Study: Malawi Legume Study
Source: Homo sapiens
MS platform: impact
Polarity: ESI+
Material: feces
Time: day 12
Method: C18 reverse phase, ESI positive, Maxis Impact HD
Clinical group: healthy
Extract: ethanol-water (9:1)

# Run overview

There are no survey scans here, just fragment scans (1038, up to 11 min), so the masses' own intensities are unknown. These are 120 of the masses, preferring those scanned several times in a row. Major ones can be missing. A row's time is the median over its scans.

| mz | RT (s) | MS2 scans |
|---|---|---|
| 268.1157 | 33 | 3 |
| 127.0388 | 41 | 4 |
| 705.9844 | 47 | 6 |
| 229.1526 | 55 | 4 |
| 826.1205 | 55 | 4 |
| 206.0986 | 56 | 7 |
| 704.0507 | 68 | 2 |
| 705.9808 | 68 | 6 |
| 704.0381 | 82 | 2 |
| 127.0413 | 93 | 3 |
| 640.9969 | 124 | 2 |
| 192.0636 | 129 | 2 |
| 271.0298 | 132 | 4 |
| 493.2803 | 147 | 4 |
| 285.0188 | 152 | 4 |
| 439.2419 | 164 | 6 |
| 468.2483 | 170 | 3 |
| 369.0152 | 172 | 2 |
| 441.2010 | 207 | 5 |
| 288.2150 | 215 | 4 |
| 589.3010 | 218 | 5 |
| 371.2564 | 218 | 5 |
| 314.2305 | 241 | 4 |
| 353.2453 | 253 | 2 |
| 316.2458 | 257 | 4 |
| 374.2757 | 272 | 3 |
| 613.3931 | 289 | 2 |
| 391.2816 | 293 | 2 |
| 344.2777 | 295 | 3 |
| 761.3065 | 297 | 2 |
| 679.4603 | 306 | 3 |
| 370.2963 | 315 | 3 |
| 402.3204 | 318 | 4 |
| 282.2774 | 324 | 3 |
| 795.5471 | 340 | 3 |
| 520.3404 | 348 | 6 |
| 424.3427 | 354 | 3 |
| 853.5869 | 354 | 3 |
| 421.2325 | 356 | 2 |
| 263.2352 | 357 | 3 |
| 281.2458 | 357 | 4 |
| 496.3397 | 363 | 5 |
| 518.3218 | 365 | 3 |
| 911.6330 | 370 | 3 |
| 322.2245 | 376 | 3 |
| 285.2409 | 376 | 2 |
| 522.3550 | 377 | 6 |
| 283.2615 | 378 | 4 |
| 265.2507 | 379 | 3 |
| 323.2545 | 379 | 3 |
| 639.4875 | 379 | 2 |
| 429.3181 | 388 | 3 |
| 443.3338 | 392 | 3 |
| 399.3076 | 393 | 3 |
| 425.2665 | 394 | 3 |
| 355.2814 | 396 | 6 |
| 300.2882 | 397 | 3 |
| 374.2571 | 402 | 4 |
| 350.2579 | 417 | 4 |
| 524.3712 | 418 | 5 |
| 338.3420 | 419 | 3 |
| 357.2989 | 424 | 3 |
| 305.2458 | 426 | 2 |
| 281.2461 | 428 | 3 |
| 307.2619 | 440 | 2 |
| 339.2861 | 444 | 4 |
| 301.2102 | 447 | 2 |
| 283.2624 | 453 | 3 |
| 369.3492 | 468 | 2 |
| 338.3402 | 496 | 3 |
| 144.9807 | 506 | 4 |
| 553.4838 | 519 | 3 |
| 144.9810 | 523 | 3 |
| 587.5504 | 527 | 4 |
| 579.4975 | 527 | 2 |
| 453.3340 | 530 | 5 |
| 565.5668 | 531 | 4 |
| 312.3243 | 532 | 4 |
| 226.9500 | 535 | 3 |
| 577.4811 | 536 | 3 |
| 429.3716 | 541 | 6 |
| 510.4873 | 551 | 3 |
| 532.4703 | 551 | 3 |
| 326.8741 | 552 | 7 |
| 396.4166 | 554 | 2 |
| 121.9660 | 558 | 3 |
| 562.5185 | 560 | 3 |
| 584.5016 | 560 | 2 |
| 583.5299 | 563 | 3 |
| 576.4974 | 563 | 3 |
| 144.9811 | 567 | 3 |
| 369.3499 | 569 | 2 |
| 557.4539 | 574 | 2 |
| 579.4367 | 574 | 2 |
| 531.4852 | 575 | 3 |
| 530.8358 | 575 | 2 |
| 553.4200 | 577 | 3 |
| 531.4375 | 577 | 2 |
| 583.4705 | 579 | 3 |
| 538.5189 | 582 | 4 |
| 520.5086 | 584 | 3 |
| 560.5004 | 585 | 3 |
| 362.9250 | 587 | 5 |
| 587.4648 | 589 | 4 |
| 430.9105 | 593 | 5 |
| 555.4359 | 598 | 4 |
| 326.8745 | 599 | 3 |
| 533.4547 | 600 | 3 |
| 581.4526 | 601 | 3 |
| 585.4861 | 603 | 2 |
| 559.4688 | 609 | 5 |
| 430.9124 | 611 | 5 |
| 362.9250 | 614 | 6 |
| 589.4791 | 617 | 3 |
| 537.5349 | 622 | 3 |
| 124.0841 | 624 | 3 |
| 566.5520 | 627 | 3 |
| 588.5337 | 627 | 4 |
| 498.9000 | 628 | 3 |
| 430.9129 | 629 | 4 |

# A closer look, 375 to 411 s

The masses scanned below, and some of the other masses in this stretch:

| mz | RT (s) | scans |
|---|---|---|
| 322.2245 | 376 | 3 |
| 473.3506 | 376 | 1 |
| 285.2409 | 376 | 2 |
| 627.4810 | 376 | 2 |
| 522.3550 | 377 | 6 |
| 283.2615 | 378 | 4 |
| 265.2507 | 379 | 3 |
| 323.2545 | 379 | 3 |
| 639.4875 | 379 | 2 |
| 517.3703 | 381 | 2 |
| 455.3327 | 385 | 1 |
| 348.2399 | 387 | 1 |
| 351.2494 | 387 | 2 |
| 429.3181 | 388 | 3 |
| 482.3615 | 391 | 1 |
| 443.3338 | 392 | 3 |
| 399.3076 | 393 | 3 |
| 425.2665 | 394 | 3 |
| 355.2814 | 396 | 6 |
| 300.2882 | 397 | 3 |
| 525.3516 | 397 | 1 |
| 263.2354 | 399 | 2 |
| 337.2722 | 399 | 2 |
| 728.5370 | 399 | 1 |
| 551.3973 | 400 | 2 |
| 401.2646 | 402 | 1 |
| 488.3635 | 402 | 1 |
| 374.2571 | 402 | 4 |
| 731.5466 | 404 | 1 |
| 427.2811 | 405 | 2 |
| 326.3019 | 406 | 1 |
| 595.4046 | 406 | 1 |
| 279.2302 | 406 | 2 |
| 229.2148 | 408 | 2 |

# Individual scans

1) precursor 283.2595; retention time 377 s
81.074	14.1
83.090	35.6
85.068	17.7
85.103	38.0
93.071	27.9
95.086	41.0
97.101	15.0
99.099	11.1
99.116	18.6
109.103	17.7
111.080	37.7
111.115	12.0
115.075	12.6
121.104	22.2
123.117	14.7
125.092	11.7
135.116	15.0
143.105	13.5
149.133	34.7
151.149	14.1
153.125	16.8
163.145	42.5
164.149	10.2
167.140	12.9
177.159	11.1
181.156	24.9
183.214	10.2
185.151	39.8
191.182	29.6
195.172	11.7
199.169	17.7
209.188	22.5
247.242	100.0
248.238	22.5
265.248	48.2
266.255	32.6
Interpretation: Ion formula probably C18H35O2+.

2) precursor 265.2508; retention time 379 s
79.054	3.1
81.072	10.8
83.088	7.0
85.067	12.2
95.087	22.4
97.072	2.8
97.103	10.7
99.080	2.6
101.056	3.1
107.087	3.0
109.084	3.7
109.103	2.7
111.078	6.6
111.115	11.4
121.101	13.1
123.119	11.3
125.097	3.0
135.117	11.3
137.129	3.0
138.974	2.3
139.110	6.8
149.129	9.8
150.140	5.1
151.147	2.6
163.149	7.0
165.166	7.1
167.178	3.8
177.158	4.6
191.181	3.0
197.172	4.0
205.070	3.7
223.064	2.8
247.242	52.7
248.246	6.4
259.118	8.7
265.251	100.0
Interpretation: The ion is C18H33O+.

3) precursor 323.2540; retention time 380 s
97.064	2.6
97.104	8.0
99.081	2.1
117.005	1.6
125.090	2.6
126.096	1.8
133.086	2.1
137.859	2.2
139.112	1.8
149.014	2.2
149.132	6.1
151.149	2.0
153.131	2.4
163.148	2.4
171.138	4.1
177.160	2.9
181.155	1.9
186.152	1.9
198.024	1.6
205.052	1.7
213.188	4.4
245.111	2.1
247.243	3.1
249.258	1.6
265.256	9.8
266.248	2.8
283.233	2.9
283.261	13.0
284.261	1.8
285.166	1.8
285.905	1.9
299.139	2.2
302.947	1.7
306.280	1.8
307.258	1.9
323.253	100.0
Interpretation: Low-mass fragments fit 151.149 C11H19+, 99.081 C6H11O+. Formula: undetermined. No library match.

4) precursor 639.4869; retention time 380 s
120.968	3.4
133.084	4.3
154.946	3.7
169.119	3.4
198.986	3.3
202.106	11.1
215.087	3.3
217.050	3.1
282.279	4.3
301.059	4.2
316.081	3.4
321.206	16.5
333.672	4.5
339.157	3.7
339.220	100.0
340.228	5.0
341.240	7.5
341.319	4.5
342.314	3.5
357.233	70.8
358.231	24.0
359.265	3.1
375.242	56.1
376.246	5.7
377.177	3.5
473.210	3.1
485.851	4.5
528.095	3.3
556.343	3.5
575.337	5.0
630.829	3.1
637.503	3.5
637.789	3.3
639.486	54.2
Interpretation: Ion formula probably C36H67N2O7+. The call may need more than this one scan. (p = 0.63).
Possible structures for C36H66N2O7 [M+H]+ (probability):
0.16 CC(C)CCCCCCCC=CCCC(=O)OC(CCCCCCCCCCC(C)C)CC(=O)NCC(=O)NC(CO)C(=O)O
0.06 CCCCCC=CCCCCCCCC(=O)OC(CCCCCCCC)CCCCCCC(=O)NCC(=O)NC(CO)C(=O)O
0.78 something else
Peaks:
639.486: C36H67N2O7+ precursor
341.240: C18H33N2O4+
340.228: C22H30NO2+
321.206: C19H29O4+
282.279: C18H36NO+
202.106: C9H16NO4+

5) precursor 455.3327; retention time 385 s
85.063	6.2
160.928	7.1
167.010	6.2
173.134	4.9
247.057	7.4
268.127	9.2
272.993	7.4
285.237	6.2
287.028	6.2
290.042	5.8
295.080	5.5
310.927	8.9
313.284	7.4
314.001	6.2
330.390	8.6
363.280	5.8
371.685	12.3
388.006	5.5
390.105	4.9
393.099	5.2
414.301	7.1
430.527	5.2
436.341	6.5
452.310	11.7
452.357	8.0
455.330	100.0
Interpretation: Ion formula probably C24H48NaO6+. This scan alone may not settle the call.

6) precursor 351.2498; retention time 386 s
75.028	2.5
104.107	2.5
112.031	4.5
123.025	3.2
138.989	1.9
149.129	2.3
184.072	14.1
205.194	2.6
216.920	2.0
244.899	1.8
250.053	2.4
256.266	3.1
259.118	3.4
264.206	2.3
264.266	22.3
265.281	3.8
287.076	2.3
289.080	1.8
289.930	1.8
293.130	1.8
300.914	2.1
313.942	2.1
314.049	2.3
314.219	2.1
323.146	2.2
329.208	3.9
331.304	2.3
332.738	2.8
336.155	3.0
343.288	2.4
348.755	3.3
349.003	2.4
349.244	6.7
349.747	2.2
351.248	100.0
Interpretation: Neutral losses: C6H10O4 to 205.194. Low-mass fragments fit 104.107 C5H14NO+. Formula: undetermined. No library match.

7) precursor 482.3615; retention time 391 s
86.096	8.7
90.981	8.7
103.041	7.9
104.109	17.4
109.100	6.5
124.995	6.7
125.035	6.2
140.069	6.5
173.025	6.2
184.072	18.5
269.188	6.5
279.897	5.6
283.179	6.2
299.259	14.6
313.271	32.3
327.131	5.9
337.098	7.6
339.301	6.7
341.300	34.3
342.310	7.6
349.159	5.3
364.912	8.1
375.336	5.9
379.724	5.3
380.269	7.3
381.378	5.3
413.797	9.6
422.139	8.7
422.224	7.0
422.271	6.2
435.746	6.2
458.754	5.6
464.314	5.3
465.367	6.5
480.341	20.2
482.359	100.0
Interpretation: The ion is C24H53NO6P+. This scan alone may not settle the call.

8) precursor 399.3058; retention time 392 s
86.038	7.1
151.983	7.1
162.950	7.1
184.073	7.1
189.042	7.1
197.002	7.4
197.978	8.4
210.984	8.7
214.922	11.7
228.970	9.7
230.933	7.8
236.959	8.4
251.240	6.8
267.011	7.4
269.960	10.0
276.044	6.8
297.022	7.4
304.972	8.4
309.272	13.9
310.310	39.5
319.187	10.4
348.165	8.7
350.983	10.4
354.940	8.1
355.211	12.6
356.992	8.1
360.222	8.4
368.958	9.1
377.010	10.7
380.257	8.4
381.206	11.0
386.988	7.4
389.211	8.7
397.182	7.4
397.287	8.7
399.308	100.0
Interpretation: Ion formula probably C21H44NaO5+. Another ion of the same compound would help confirm this.

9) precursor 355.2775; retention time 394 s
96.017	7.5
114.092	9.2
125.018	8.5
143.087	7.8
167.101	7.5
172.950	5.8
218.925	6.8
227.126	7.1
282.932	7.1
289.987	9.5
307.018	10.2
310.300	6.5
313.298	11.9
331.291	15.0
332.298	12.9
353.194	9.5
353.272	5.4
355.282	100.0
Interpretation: Ion formula probably C19H40NaO4+. Another ion of the same compound would help confirm this.

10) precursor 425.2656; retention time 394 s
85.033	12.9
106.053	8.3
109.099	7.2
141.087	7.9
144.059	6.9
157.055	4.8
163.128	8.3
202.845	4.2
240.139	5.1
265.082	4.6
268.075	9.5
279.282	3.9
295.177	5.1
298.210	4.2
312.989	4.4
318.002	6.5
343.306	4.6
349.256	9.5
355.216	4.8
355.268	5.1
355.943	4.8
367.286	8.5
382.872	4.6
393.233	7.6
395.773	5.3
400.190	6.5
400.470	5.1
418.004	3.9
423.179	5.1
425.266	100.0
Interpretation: Ion formula probably C27H37O4+. This scan alone may not settle the call.

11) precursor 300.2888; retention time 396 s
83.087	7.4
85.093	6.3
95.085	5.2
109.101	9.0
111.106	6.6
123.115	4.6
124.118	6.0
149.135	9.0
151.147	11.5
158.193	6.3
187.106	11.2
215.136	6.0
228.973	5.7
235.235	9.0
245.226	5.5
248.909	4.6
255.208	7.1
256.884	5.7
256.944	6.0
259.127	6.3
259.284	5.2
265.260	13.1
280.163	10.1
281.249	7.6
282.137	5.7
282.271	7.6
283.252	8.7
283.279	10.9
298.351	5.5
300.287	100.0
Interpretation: Ion formula probably C18H38NO2+.

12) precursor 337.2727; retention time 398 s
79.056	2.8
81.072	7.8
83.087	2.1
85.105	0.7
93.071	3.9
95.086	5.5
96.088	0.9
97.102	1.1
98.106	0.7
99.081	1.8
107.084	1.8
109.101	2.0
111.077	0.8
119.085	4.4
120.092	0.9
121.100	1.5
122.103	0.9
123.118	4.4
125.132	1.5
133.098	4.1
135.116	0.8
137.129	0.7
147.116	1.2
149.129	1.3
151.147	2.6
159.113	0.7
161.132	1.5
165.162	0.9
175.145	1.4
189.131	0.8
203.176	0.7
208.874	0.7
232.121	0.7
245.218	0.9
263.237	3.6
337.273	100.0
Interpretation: The ion is C21H37O3+. (p = 1.00).
Peaks:
337.273: C21H37O3+ precursor
263.237: C18H31O+ (C3H6O2 lost)
165.162: C12H21+
161.132: C12H17+
151.147: C11H19+
147.116: C11H15+
135.116: C10H15+
125.132: C9H17+
123.118: C9H15+
121.100: C9H13+
119.085: C9H11+
109.101: C8H13+
107.084: C8H11+
99.081: C6H11O+
97.102: C7H13+
95.086: C7H11+
93.071: C7H9+
83.087: C6H11+
79.056: C6H7+

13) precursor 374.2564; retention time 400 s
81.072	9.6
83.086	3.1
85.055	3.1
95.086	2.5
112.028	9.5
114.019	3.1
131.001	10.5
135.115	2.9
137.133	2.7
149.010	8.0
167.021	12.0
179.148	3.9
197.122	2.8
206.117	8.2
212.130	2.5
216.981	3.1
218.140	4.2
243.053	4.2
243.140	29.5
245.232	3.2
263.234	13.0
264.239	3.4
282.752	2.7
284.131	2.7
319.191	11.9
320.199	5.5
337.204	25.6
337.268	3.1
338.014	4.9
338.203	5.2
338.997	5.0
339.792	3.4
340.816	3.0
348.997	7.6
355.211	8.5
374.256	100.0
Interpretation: Low-mass fragments fit 137.133 C10H17+, 114.019 C4H4NO3+, 95.086 C7H11+, 83.086 C6H11+. Formula: undetermined. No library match.

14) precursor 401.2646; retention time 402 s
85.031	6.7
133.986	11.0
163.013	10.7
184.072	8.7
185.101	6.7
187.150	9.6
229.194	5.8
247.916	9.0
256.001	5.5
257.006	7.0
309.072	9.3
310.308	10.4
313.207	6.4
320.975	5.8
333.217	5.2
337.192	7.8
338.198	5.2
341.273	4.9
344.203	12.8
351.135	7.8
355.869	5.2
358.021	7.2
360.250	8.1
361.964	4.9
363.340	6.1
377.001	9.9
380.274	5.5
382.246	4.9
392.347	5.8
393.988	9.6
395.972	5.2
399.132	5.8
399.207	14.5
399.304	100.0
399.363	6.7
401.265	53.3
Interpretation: The ion is C23H38NaO4+. Another ion of the same compound would help confirm this. Much of the strong signal is not assigned to this ion.

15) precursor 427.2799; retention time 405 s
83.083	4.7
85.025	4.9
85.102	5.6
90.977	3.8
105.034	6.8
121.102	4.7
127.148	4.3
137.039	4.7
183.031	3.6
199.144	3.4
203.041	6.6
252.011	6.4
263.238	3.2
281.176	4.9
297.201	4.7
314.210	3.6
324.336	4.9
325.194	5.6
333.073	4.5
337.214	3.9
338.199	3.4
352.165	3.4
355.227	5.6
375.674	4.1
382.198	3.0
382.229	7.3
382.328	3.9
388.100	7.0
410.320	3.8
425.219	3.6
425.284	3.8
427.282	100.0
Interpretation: Ion formula probably C25H40NaO4+. This scan alone may not settle the call.

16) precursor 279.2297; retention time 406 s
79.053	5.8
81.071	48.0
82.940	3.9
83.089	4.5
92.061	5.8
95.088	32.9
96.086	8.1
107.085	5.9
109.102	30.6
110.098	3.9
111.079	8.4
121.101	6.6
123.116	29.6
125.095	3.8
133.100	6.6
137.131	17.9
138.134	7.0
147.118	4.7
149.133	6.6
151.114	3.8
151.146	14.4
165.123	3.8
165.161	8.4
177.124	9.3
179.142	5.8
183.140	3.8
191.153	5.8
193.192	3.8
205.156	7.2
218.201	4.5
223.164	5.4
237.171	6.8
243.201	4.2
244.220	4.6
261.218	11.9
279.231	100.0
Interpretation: The ion is C18H31O2+. (p = 1.00). Likely class: Fatty Acyls.
Peaks:
279.231: C18H31O2+ precursor
179.142: C12H19O+
149.133: C11H17+
147.118: C11H15+
137.131: C10H17+
133.100: C10H13+
125.095: C8H13O+
123.116: C9H15+
121.101: C9H13+
111.079: C7H11O+
109.102: C8H13+
107.085: C8H11+
81.071: C6H9+
79.053: C6H7+

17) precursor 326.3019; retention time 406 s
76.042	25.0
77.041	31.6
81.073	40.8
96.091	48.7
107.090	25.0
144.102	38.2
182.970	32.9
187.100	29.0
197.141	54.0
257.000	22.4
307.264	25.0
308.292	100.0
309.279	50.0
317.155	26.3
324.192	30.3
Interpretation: Ion formula probably C20H40NO2+.

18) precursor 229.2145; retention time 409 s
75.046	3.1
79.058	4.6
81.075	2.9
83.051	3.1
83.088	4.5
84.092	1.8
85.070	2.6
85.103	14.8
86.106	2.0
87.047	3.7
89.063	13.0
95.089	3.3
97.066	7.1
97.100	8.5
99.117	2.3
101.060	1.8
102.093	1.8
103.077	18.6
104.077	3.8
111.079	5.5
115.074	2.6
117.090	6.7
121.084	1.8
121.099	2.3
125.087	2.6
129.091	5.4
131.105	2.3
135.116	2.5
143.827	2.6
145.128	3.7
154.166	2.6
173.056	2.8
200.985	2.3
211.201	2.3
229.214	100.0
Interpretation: The ion is C14H29O2+.

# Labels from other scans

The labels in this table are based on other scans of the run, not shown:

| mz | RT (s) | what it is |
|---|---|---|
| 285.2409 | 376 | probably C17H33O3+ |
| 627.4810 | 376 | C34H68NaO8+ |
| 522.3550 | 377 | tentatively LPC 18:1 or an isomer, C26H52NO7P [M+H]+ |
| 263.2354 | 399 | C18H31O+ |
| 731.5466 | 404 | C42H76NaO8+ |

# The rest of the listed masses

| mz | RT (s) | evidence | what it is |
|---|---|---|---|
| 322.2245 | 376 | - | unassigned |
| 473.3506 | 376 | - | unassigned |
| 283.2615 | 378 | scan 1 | tentatively C18H35O2+ |
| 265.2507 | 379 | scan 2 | probably C18H33O+ |
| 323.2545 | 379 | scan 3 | unassigned |
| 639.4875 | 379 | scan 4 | tentatively C36H67N2O7+ |
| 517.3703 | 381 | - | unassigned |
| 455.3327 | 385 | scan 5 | tentatively C24H48NaO6+ |
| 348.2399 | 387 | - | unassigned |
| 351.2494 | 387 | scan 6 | unassigned |
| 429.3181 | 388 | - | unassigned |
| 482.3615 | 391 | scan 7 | probably C24H53NO6P+ |
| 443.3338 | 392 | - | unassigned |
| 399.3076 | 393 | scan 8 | tentatively C21H44NaO5+ |
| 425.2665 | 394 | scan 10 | tentatively C27H37O4+ |
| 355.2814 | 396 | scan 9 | tentatively C19H40NaO4+ |
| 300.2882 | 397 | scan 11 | tentatively C18H38NO2+ |
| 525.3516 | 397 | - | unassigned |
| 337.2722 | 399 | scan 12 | C21H37O3+ |
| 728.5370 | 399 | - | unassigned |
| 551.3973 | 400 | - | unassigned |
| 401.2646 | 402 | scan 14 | probably C23H38NaO4+ (the spectrum may be mixed) |
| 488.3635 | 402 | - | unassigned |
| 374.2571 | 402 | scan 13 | unassigned |
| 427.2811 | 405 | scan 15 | tentatively C25H40NaO4+ |
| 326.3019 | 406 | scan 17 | tentatively C20H40NO2+ |
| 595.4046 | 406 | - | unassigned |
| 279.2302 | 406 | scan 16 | C18H31O2+ |
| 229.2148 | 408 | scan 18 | probably C14H29O2+ |